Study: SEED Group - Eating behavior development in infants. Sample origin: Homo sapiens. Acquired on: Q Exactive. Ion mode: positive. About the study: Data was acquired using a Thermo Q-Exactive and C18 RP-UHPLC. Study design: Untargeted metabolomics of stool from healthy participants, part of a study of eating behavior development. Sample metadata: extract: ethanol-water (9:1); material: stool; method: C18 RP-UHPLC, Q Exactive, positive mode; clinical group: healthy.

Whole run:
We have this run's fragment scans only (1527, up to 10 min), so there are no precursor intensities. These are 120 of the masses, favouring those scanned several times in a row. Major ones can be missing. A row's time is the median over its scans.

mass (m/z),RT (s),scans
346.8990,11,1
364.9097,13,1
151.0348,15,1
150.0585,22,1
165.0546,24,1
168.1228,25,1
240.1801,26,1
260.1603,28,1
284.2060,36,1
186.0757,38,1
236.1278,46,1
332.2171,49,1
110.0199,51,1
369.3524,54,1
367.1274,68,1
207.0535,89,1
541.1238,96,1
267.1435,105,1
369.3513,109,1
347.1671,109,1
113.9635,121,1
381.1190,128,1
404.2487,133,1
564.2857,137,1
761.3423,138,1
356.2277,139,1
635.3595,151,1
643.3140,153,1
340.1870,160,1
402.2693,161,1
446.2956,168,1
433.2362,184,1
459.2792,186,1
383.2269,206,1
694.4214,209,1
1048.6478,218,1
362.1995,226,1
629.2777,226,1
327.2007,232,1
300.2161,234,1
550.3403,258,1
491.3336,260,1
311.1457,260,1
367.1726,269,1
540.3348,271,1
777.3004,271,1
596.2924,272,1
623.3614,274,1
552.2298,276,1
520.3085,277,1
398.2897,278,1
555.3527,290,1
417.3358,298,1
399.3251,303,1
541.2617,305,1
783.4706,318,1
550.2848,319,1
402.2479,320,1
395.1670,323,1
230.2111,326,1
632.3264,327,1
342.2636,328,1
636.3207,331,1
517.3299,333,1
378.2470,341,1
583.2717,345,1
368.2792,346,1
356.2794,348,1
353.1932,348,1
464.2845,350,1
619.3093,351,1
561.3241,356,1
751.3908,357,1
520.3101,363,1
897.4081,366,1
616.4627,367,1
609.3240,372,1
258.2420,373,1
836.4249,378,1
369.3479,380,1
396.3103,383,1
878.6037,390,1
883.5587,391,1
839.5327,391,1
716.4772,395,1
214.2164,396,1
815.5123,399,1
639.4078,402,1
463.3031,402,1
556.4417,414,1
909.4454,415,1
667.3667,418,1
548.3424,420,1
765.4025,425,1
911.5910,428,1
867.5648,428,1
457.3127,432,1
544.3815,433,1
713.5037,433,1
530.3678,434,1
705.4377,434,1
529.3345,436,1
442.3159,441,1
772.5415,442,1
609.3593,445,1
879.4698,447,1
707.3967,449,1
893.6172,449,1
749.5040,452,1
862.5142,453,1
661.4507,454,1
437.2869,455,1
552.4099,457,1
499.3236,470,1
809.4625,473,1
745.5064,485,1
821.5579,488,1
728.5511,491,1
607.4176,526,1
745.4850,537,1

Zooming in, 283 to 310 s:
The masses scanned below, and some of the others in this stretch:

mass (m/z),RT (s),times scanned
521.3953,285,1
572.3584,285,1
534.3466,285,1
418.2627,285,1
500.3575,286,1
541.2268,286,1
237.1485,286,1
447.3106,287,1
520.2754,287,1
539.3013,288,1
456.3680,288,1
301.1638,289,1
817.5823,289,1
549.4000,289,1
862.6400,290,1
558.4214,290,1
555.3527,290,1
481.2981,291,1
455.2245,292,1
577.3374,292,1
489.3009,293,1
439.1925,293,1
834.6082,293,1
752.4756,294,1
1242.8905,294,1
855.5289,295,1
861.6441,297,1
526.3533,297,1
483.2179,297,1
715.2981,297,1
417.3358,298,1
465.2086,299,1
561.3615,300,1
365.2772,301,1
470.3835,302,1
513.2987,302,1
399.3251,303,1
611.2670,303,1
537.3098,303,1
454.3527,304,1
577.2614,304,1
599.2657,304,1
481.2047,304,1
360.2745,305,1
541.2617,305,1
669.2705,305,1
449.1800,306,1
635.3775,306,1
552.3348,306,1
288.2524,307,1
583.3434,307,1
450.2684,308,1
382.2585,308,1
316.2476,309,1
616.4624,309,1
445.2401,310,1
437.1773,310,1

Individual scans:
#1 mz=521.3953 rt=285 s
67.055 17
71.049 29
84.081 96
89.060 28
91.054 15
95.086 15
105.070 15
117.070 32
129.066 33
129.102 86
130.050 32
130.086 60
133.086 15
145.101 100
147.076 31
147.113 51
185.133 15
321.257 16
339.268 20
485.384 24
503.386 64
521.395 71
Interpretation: C30H53N2O5+; most likely C30H52N2O5 as [M+H]+. No structure assigned. (p = 0.84). Class: Steroids and steroid derivatives.
Peaks:
m/z 67.055 C5H7+
m/z 71.049 C4H7O+
m/z 84.081 C5H10N+
m/z 91.054 C7H7+
m/z 95.086 C7H11+
m/z 105.070 C8H9+
m/z 117.070 C9H9+
m/z 129.066 C5H9N2O2+
m/z 129.102 C6H13N2O+
m/z 130.050 C5H8NO3+
m/z 130.086 C6H12NO2+
m/z 145.101 C11H13+
m/z 147.076 C5H11N2O3+
m/z 147.113 C6H15N2O2+
m/z 185.133 C14H17+
m/z 503.386 C30H51N2O4+ loss of H2O
m/z 521.395 C30H53N2O5+ precursor

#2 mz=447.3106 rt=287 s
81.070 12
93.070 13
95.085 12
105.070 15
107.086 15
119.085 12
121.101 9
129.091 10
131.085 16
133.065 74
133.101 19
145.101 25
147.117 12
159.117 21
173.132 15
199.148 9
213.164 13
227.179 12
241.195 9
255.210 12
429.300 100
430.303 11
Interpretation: Level 3: related to the [M+H-2H2O]+ ion of a known compound, COC(=O)C(CO)CCCC(C)C1CCC2C3C(O)CC4CC(O)CCC4(C)C3CC(O)C12C, with +O -CH2 (+1.9793 Da). That gives C27H43O5+. The scaffold is a hypothesis.
Peaks:
m/z 95.085 C7H11+
m/z 105.070 C8H9+
m/z 107.086 C8H11+
m/z 119.085 C9H11+
m/z 121.101 C9H13+
m/z 131.085 C10H11+
m/z 133.065 C9H9O+
m/z 145.101 C11H13+
m/z 147.117 C11H15+
m/z 159.117 C12H15+
m/z 173.132 C13H17+
m/z 199.148 C15H19+
m/z 213.164 C16H21+
m/z 227.179 C17H23+
m/z 241.195 C18H25+
m/z 255.210 C19H27+
m/z 429.300 C27H41O4+ loss of H2O

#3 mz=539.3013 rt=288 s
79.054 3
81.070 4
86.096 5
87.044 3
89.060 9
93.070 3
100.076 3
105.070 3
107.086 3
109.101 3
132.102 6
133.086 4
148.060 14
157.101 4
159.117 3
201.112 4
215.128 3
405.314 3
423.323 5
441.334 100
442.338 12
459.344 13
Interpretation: C27H48NaO7S+; most likely C27H48O7S as [M+Na]+. No structure assigned. (p = 0.94).
Peaks:
m/z 81.070 C6H9+
m/z 157.101 C12H13+
m/z 201.112 C10H17O4+
m/z 441.334 C27H46NaO3+ loss of H2O4S
m/z 459.344 C27H48NaO4+ loss of SO3

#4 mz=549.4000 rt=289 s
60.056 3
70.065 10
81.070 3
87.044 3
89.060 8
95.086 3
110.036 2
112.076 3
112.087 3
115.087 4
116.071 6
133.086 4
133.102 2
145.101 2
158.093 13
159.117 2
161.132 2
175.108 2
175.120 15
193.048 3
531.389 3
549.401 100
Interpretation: [M+H]+ of C30H52N4O5: Arg-UDCA, CC(CCC(=O)NC(CCCNC(=N)N)C(=O)O)C1CCC2C3C(O)CC4CC(O)CCC4(C)C3CCC12C, or an isomer much like it. (p = 0.91). Class: Steroids and steroid derivatives.
Peaks:
m/z 70.065 C4H8N+
m/z 81.070 C6H9+
m/z 87.044 C4H7O2+
m/z 95.086 C7H11+
m/z 110.036 C6H6O2+•
m/z 112.076 C6H10NO+
m/z 112.087 C5H10N3+
m/z 115.087 C5H11N2O+
m/z 116.071 C5H10NO2+
m/z 145.101 C11H13+
m/z 158.093 C6H12N3O2+
m/z 159.117 C12H15+
m/z 161.132 C12H17+
m/z 175.108 C7H15N2O3+
m/z 193.048 C8H7N3O3+•
m/z 531.389 C30H51N4O4+ loss of H2O
m/z 549.401 C30H53N4O5+ precursor

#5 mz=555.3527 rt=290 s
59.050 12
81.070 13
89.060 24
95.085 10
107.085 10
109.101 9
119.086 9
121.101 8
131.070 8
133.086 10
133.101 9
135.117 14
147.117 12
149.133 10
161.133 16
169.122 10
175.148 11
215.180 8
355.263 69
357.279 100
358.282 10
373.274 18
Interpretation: C30H51O9+; most likely C30H50O9 as [M+H]+. No structure assigned. (p = 0.92).
Possible structures for C30H50O9 [M+H]+ (probability):
CC(CCC(=O)O)C1CCC2C3CC(OC4OC(CO)C(O)C(O)C4O)C4CC(O)CCC4(C)C3CCC12C, p=0.10
CC(CCC(=O)O)C1CCC2C3CCC4CC(OC5OC(CO)C(O)C(O)C5O)CCC4(C)C3CC(O)C12C, p=0.05
none of these, p=0.85
Peaks:
m/z 59.050 C3H7O+
m/z 81.070 C6H9+
m/z 89.060 C4H9O2+
m/z 95.085 C7H11+
m/z 107.085 C8H11+
m/z 109.101 C8H13+
m/z 119.086 C9H11+
m/z 121.101 C9H13+
m/z 131.070 C6H11O3+
m/z 135.117 C10H15+
m/z 147.117 C11H15+
m/z 149.133 C11H17+
m/z 161.133 C12H17+
m/z 169.122 C10H17O2+
m/z 175.148 C13H19+
m/z 215.180 C16H23+
m/z 357.279 C24H37O2+
m/z 373.274 C24H37O3+

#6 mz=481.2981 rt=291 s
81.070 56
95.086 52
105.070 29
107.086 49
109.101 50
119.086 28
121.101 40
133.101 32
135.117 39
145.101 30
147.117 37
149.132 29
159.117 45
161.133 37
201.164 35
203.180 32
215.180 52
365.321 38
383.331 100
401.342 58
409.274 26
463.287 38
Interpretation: Best ion formula, uncertain: C27H45O5S+. (p = 0.67).
Peaks:
m/z 81.070 C6H9+
m/z 95.086 C7H11+
m/z 105.070 C8H9+
m/z 107.086 C8H11+
m/z 109.101 C8H13+
m/z 119.086 C9H11+
m/z 121.101 C9H13+
m/z 135.117 C10H15+
m/z 145.101 C11H13+
m/z 147.117 C11H15+
m/z 149.132 C11H17+
m/z 159.117 C12H15+
m/z 161.133 C12H17+
m/z 201.164 C15H21+
m/z 203.180 C15H23+
m/z 215.180 C16H23+
m/z 383.331 C27H43O+ loss of H2O4S
m/z 401.342 C27H45O2+ loss of SO3
m/z 409.274 C27H37O3+
m/z 463.287 C27H43O4S+ loss of H2O

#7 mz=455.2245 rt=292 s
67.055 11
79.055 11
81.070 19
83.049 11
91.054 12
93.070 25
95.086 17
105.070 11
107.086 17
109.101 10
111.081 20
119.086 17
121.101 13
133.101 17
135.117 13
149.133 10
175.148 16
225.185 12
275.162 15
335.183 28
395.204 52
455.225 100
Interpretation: C21H36NaO9+; most likely C21H36O9 as [M+Na]+. No structure assigned. (p = 0.98).
Peaks:
m/z 67.055 C5H7+
m/z 79.055 C6H7+
m/z 81.070 C6H9+
m/z 83.049 C5H7O+
m/z 91.054 C7H7+
m/z 93.070 C7H9+
m/z 95.086 C7H11+
m/z 105.070 C8H9+
m/z 107.086 C8H11+
m/z 109.101 C8H13+
m/z 111.081 C7H11O+
m/z 119.086 C9H11+
m/z 121.101 C9H13+
m/z 135.117 C10H15+
m/z 149.133 C11H17+
m/z 175.148 C13H19+
m/z 225.185 C14H25O2+
m/z 275.162 C15H24NaO3+
m/z 335.183 C17H28NaO5+
m/z 395.204 C19H32NaO7+ loss of C2H4O2
m/z 455.225 C21H36NaO9+ precursor

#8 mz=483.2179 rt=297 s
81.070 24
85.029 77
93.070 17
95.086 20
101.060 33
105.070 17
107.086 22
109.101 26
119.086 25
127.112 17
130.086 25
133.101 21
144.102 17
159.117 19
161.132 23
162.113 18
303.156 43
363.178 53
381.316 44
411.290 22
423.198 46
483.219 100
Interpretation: Losses from the precursor: C2H4O2 to 423.198, C6H12O6 to 303.156. Low-mass fragments fit 162.113 C7H16NO3+, 161.132 C12H17+, 159.117 C12H15+, 144.102 C7H14NO2+, 130.086 C6H12NO2+, 127.112 C8H15O+, 119.086 C9H11+, 109.101 C8H13+, 107.086 C8H11+, 105.070 C8H9+, 101.060 C5H9O2+, 95.086 C7H11+, 93.070 C7H9+, 85.029 C4H5O2+, 81.070 C6H9+.

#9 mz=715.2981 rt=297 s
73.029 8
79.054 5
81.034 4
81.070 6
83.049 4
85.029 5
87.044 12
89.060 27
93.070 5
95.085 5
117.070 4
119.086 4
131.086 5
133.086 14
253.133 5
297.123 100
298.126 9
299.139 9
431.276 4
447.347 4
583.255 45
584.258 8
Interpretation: C38H43N4O10+; most likely C38H42N4O10 as [M+H]+. No structure assigned. (p = 0.90). Class: Tetrapyrroles and derivatives.
Peaks:
m/z 73.029 C3H5O2+
m/z 79.054 C6H7+
m/z 81.034 C5H5O+
m/z 81.070 C6H9+
m/z 85.029 C4H5O2+
m/z 87.044 C4H7O2+
m/z 93.070 C7H9+
m/z 95.085 C7H11+
m/z 117.070 C9H9+
m/z 119.086 C9H11+
m/z 131.086 C10H11+
m/z 253.133 C16H17N2O+
m/z 297.123 C17H17N2O3+
m/z 299.139 C17H19N2O3+
m/z 583.255 C33H35N4O6+

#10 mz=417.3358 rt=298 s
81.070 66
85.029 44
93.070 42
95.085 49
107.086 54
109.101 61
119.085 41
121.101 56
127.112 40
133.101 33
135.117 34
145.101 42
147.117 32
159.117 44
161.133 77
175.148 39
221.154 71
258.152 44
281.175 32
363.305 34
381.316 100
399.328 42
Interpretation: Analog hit: 24-oxocholesterol (LMST01010133) | CC(C)C(=O)CCC(C)C1CCC2C3CC=C4CC(O)CCC4(C)C3CCC12C | [M+H-H2O]+ | delta +34.0055 | +H2O2. That gives C27H45O3+. The formula is firmer than the structure.
Peaks:
m/z 81.070 C6H9+
m/z 93.070 C7H9+
m/z 95.085 C7H11+
m/z 107.086 C8H11+
m/z 109.101 C8H13+
m/z 119.085 C9H11+
m/z 121.101 C9H13+
m/z 127.112 C8H15O+
m/z 135.117 C10H15+
m/z 145.101 C11H13+
m/z 147.117 C11H15+
m/z 159.117 C12H15+
m/z 161.133 C12H17+
m/z 175.148 C13H19+
m/z 221.154 C14H21O2+

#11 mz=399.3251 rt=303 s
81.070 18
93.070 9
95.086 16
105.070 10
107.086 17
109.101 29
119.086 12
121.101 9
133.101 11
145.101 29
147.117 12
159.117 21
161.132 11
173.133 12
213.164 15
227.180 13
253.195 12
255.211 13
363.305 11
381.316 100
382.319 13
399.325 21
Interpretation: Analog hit: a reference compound | CC(C)CCCC(C)C1CCC2C3CC4OC45CC(O)CCC5(C)C3CCC12C | [M+H]+ | delta -4.0313 | -H4. So [M+H]+ of C27H42O2. Reads as four fewer hydrogens (two more double bonds or rings). The scaffold is a hypothesis.
Peaks:
m/z 81.070 C6H9+
m/z 93.070 C7H9+
m/z 95.086 C7H11+
m/z 105.070 C8H9+
m/z 107.086 C8H11+
m/z 109.101 C8H13+
m/z 119.086 C9H11+
m/z 121.101 C9H13+
m/z 145.101 C11H13+
m/z 147.117 C11H15+
m/z 159.117 C12H15+
m/z 161.132 C12H17+
m/z 173.133 C13H17+
m/z 213.164 C16H21+
m/z 227.180 C17H23+
m/z 255.211 C19H27+
m/z 363.305 C27H39+ loss of 2 H2O
m/z 381.316 C27H41O+ loss of H2O
m/z 399.325 C27H43O2+ precursor

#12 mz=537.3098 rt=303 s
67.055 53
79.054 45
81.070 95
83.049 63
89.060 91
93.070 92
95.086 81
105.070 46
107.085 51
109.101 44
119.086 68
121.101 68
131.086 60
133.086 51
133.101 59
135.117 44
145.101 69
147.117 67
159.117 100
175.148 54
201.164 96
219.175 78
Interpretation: Low-mass fragments fit 159.117 C12H15+, 147.117 C11H15+, 145.101 C11H13+, 135.117 C10H15+, 131.086 C10H11+, 121.101 C9H13+, 119.086 C9H11+, 109.101 C8H13+, 107.085 C8H11+, 105.070 C8H9+, 95.086 C7H11+, 93.070 C7H9+, 89.060 C4H9O2+, 83.049 C5H7O+, 81.070 C6H9+, 79.054 C6H7+, 67.055 C5H7+. Commonly read as 89.060 (polyethylene glycol unit), though other structures fit.

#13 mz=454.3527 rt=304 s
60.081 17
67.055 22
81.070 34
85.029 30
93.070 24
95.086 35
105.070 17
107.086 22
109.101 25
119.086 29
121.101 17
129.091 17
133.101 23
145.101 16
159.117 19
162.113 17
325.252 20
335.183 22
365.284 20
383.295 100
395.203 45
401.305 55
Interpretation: C26H48NO5+; most likely C26H44O5 as [M+NH4]+. No structure assigned. (p = 0.89).
Peaks:
m/z 67.055 C5H7+
m/z 81.070 C6H9+
m/z 85.029 C4H5O2+
m/z 93.070 C7H9+
m/z 95.086 C7H11+
m/z 105.070 C8H9+
m/z 107.086 C8H11+
m/z 109.101 C8H13+
m/z 119.086 C9H11+
m/z 121.101 C9H13+
m/z 129.091 C7H13O2+
m/z 145.101 C11H13+
m/z 159.117 C12H15+
m/z 162.113 C7H16NO3+
m/z 325.252 C23H33O+
m/z 365.284 C26H37O+
m/z 383.295 C26H39O2+
m/z 401.305 C26H41O3+ loss of 2 H2O + NH3

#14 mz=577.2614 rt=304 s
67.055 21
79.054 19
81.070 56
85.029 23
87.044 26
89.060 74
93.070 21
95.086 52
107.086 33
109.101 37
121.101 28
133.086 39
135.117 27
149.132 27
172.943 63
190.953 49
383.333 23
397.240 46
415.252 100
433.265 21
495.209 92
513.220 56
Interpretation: Low-mass fragments fit 149.132 C11H17+, 135.117 C10H15+, 121.101 C9H13+, 109.101 C8H13+, 107.086 C8H11+, 95.086 C7H11+, 93.070 C7H9+, 89.060 C4H9O2+, 87.044 C4H7O2+, 85.029 C4H5O2+, 81.070 C6H9+, 79.054 C6H7+, 67.055 C5H7+. Commonly read as 89.060 (polyethylene glycol unit), though other structures fit.

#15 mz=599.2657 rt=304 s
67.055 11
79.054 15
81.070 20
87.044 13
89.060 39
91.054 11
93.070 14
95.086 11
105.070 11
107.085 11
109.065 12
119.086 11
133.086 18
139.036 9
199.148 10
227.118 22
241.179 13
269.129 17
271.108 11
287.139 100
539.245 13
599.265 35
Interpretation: Best ion formula, uncertain: C27H44NaO13+. Another ion of the same compound would help confirm this. (p = 0.70).
Peaks:
m/z 67.055 C5H7+
m/z 79.054 C6H7+
m/z 81.070 C6H9+
m/z 87.044 C4H7O2+
m/z 89.060 C4H9O2+
m/z 91.054 C7H7+
m/z 93.070 C7H9+
m/z 95.086 C7H11+
m/z 105.070 C8H9+
m/z 107.085 C8H11+
m/z 109.065 C7H9O+
m/z 119.086 C9H11+
m/z 139.036 C5H8NaO3+
m/z 199.148 C15H19+
m/z 241.179 C14H25O3+
m/z 539.245 C25H40NaO11+ loss of C2H4O2
m/z 599.265 C27H44NaO13+ precursor

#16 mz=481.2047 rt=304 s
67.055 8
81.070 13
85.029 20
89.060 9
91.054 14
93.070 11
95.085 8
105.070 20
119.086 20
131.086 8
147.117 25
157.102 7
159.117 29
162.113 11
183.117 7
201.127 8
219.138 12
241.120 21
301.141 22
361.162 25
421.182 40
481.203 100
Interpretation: C22H34NaO10+; most likely C22H34O10 as [M+Na]+. No structure assigned. (p = 0.82).
Peaks:
m/z 67.055 C5H7+
m/z 81.070 C6H9+
m/z 85.029 C4H5O2+
m/z 89.060 C4H9O2+
m/z 91.054 C7H7+
m/z 93.070 C7H9+
m/z 95.085 C7H11+
m/z 105.070 C8H9+
m/z 119.086 C9H11+
m/z 131.086 C10H11+
m/z 147.117 C11H15+
m/z 157.102 C12H13+
m/z 159.117 C12H15+
m/z 183.117 C14H15+
m/z 201.127 C14H17O+
m/z 219.138 C14H19O2+
m/z 241.120 C14H18NaO2+
m/z 301.141 C16H22NaO4+
m/z 361.162 C18H26NaO6+
m/z 421.182 C20H30NaO8+ loss of C2H4O2
m/z 481.203 C22H34NaO10+ precursor

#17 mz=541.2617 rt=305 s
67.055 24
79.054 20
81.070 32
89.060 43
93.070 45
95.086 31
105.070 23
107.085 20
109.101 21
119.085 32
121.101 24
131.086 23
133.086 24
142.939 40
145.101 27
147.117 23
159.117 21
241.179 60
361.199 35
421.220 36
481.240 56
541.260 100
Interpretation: Losses from the precursor: C2H4O2 to 481.240, C6H12O6 to 361.199. Low-mass fragments fit 159.117 C12H15+, 147.117 C11H15+, 145.101 C11H13+, 131.086 C10H11+, 121.101 C9H13+, 119.085 C9H11+, 109.101 C8H13+, 107.085 C8H11+, 105.070 C8H9+, 95.086 C7H11+, 93.070 C7H9+, 89.060 C4H9O2+, 81.070 C6H9+, 79.054 C6H7+, 67.055 C5H7+. Commonly read as 89.060 (polyethylene glycol unit), though other structures fit. Tentative formulas, best first: C25H42NaO11+, score 0.29.

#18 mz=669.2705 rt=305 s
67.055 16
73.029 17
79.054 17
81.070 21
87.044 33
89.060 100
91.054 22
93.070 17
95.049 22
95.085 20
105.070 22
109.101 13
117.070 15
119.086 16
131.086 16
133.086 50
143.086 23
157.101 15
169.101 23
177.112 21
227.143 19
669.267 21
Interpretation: Tentative formulas, best first: C27H45N2O17+, score 0.60; C39H41O10+, score 0.10. Under C27H45N2O17+: fragments: 227.143 C16H19O+, 177.112 C8H17O4+, 169.101 C13H13+, 157.101 C12H13+, 143.086 C11H11+, 131.086 C10H11+, 119.086 C9H11+, 117.070 C9H9+, 109.101 C8H13+, 105.070 C8H9+, 95.085 C7H11+, 95.049 C6H7O+, 93.070 C7H9+, 91.054 C7H7+, 89.060 C4H9O2+, 87.044 C4H7O2+, 81.070 C6H9+, 79.054 C6H7+, 73.029 C3H5O2+, 67.055 C5H7+.

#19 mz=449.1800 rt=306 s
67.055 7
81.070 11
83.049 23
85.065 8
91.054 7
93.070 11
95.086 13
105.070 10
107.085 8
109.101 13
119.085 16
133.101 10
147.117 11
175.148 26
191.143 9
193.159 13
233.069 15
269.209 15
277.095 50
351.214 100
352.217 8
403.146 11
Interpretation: Low-mass fragments fit 147.117 C11H15+, 119.085 C9H11+, 109.101 C8H13+, 107.085 C8H11+, 105.070 C8H9+, 95.086 C7H11+, 93.070 C7H9+, 91.054 C7H7+, 85.065 C5H9O+, 83.049 C5H7O+, 81.070 C6H9+, 67.055 C5H7+.

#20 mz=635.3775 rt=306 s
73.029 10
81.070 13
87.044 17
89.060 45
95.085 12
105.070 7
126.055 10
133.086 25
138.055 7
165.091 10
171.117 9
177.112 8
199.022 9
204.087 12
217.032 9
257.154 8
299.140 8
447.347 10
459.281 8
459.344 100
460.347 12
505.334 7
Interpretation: C33H56NaO10+; most likely C33H56O10 as [M+Na]+. No structure assigned. (p = 0.85). Class: Steroids and steroid derivatives.
Peaks:
m/z 73.029 C3H5O2+
m/z 81.070 C6H9+
m/z 87.044 C4H7O2+
m/z 89.060 C4H9O2+
m/z 95.085 C7H11+
m/z 105.070 C8H9+
m/z 165.091 C10H13O2+
m/z 171.117 C13H15+
m/z 177.112 C8H17O4+
m/z 199.022 C6H8NaO6+
m/z 217.032 C6H10NaO7+
m/z 257.154 C17H21O2+
m/z 447.347 C28H47O4+
m/z 459.344 C27H48NaO4+
m/z 505.334 C24H50NaO9+

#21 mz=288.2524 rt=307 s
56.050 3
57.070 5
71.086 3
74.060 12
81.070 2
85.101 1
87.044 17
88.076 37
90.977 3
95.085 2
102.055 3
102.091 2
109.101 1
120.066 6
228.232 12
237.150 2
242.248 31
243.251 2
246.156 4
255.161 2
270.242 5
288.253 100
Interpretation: C16H34NO3+; most likely C16H33NO3 as [M+H]+. No structure assigned. (p = 0.94). Class: Carboxylic acids and derivatives.
Possible structures for C16H33NO3 [M+H]+ (probability):
2-[dodecyl(2-hydroxyethyl)amino]acetic acid, CCCCCCCCCCCCN(CCO)CC(=O)O, p=0.25
none of these, p=0.75
Peaks:
m/z 56.050 C3H6N+
m/z 57.070 C4H9+
m/z 71.086 C5H11+
m/z 74.060 C3H8NO+
m/z 81.070 C6H9+
m/z 87.044 C4H7O2+
m/z 88.076 C4H10NO+
m/z 95.085 C7H11+
m/z 102.055 C4H8NO2+
m/z 102.091 C5H12NO+
m/z 120.066 C4H10NO3+
m/z 228.232 C14H30NO+ loss of C2H4O2
m/z 242.248 C15H32NO+ loss of CH2O2
m/z 270.242 C16H32NO2+ loss of H2O
m/z 288.253 C16H34NO3+ precursor

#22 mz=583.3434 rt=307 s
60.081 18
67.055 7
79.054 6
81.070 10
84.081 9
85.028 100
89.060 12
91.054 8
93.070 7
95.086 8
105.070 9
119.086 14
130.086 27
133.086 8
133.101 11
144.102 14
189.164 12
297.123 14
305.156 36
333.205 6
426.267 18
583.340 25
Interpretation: Low-mass fragments fit 144.102 C7H14NO2+, 130.086 C6H12NO2+, 119.086 C9H11+, 105.070 C8H9+, 95.086 C7H11+, 93.070 C7H9+, 91.054 C7H7+, 89.060 C4H9O2+, 85.028 C4H5O2+, 84.081 C5H10N+, 81.070 C6H9+, 79.054 C6H7+, 67.055 C5H7+, 60.081 C3H10N+. Commonly read as 85.028 (the acylcarnitine marker), though other structures fit.

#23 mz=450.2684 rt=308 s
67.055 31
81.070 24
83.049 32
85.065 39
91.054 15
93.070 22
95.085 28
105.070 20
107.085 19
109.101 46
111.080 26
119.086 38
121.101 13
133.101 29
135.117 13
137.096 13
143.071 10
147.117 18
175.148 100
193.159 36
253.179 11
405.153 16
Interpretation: C21H40NO9+; most likely C21H36O9 as [M+NH4]+. No structure assigned. (p = 0.90).
Peaks:
m/z 67.055 C5H7+
m/z 81.070 C6H9+
m/z 83.049 C5H7O+
m/z 85.065 C5H9O+
m/z 91.054 C7H7+
m/z 93.070 C7H9+
m/z 95.085 C7H11+
m/z 105.070 C8H9+
m/z 107.085 C8H11+
m/z 109.101 C8H13+
m/z 111.080 C7H11O+
m/z 119.086 C9H11+
m/z 121.101 C9H13+
m/z 135.117 C10H15+
m/z 137.096 C9H13O+
m/z 143.071 C7H11O3+
m/z 147.117 C11H15+
m/z 175.148 C13H19+
m/z 193.159 C13H21O+
m/z 253.179 C15H25O3+

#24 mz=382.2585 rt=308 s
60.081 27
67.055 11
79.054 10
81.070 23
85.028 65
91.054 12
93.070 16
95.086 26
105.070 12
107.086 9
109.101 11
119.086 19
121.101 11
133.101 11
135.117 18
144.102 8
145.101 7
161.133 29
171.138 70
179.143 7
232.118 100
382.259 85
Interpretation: acylcarnitine; CAR 14:3;O; C21H35NO5; [M+H]+. The places of the oxygens and of any double bond are not determined.
Peaks:
m/z 60.081 C3H10N+
m/z 67.055 C5H7+
m/z 79.054 C6H7+
m/z 81.070 C6H9+
m/z 85.028 C4H5O2+
m/z 91.054 C7H7+
m/z 93.070 C7H9+
m/z 95.086 C7H11+
m/z 105.070 C8H9+
m/z 107.086 C8H11+
m/z 109.101 C8H13+
m/z 119.086 C9H11+
m/z 121.101 C9H13+
m/z 135.117 C10H15+
m/z 144.102 C7H14NO2+
m/z 145.101 C11H13+
m/z 161.133 C12H17+
m/z 171.138 C10H19O2+
m/z 179.143 C12H19O+
m/z 232.118 C10H18NO5+
m/z 382.259 C21H36NO5+ precursor

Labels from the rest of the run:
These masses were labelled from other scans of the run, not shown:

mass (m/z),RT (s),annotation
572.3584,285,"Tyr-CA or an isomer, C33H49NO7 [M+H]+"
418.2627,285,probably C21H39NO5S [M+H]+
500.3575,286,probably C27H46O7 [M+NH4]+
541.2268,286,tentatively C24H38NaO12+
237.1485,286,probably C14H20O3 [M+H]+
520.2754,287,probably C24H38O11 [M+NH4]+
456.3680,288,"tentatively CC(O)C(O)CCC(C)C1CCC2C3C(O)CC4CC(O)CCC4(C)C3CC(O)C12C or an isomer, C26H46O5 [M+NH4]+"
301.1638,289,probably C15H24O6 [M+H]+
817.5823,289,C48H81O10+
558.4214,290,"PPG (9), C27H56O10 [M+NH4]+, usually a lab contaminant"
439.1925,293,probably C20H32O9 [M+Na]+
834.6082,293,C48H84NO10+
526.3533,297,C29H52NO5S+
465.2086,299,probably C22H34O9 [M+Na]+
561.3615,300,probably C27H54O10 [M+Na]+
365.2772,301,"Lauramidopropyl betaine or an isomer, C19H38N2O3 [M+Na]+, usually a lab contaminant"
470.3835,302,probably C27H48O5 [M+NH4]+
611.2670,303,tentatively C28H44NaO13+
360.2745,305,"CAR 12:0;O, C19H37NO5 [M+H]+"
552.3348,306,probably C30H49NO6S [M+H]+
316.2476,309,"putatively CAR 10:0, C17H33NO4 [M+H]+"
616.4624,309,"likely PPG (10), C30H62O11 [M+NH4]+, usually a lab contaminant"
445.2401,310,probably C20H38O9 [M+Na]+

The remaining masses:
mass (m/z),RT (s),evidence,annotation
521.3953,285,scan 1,probably C30H52N2O5 [M+H]+
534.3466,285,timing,probably [M+NH4]+ of the molecule that gives 539.3013 (C27H48O7S)
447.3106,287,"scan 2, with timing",probably [M+H-2H2O]+ of the molecule that gives 500.3575 (C27H46O7)
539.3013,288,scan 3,probably C27H48O7S [M+Na]+
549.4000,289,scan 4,"Arg-UDCA or an isomer, C30H52N4O5 [M+H]+"
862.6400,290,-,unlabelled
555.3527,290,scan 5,probably C30H50O9 [M+H]+
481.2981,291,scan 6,tentatively C27H45O5S+
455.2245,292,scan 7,probably C21H36O9 [M+Na]+
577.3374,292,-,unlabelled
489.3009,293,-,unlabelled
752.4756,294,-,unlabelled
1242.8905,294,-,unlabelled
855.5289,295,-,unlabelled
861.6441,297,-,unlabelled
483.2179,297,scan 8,unlabelled
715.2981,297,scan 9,probably C38H42N4O10 [M+H]+
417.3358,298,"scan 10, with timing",probably [M+H-2H2O]+ of the molecule that gives 470.3835 (C27H48O5)
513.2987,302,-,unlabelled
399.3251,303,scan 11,probably C27H42O2 [M+H]+
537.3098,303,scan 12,unlabelled
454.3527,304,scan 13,probably C26H44O5 [M+NH4]+
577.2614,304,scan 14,unlabelled
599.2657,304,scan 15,tentatively C27H44NaO13+
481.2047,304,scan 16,probably C22H34O10 [M+Na]+
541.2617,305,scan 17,unlabelled
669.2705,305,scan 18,unlabelled
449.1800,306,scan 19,unlabelled
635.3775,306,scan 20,probably C33H56O10 [M+Na]+
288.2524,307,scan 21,probably C16H33NO3 [M+H]+
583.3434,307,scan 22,unlabelled
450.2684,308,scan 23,probably C21H36O9 [M+NH4]+
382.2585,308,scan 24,"CAR 14:3;O, C21H35NO5 [M+H]+"
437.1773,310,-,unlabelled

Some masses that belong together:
- At 286 s, 2 masses probably come from one molecule, C27H46O7: 500.3575 [M+NH4]+ and 447.3106 [M+H-2H2O]+.
- At 288 s, 2 masses probably come from one molecule, C27H48O7S: 539.3013 [M+Na]+ and 534.3466 [M+NH4]+.
- At 302 s, 2 masses probably come from one molecule, C27H48O5: 470.3835 [M+NH4]+ and 417.3358 [M+H-2H2O]+.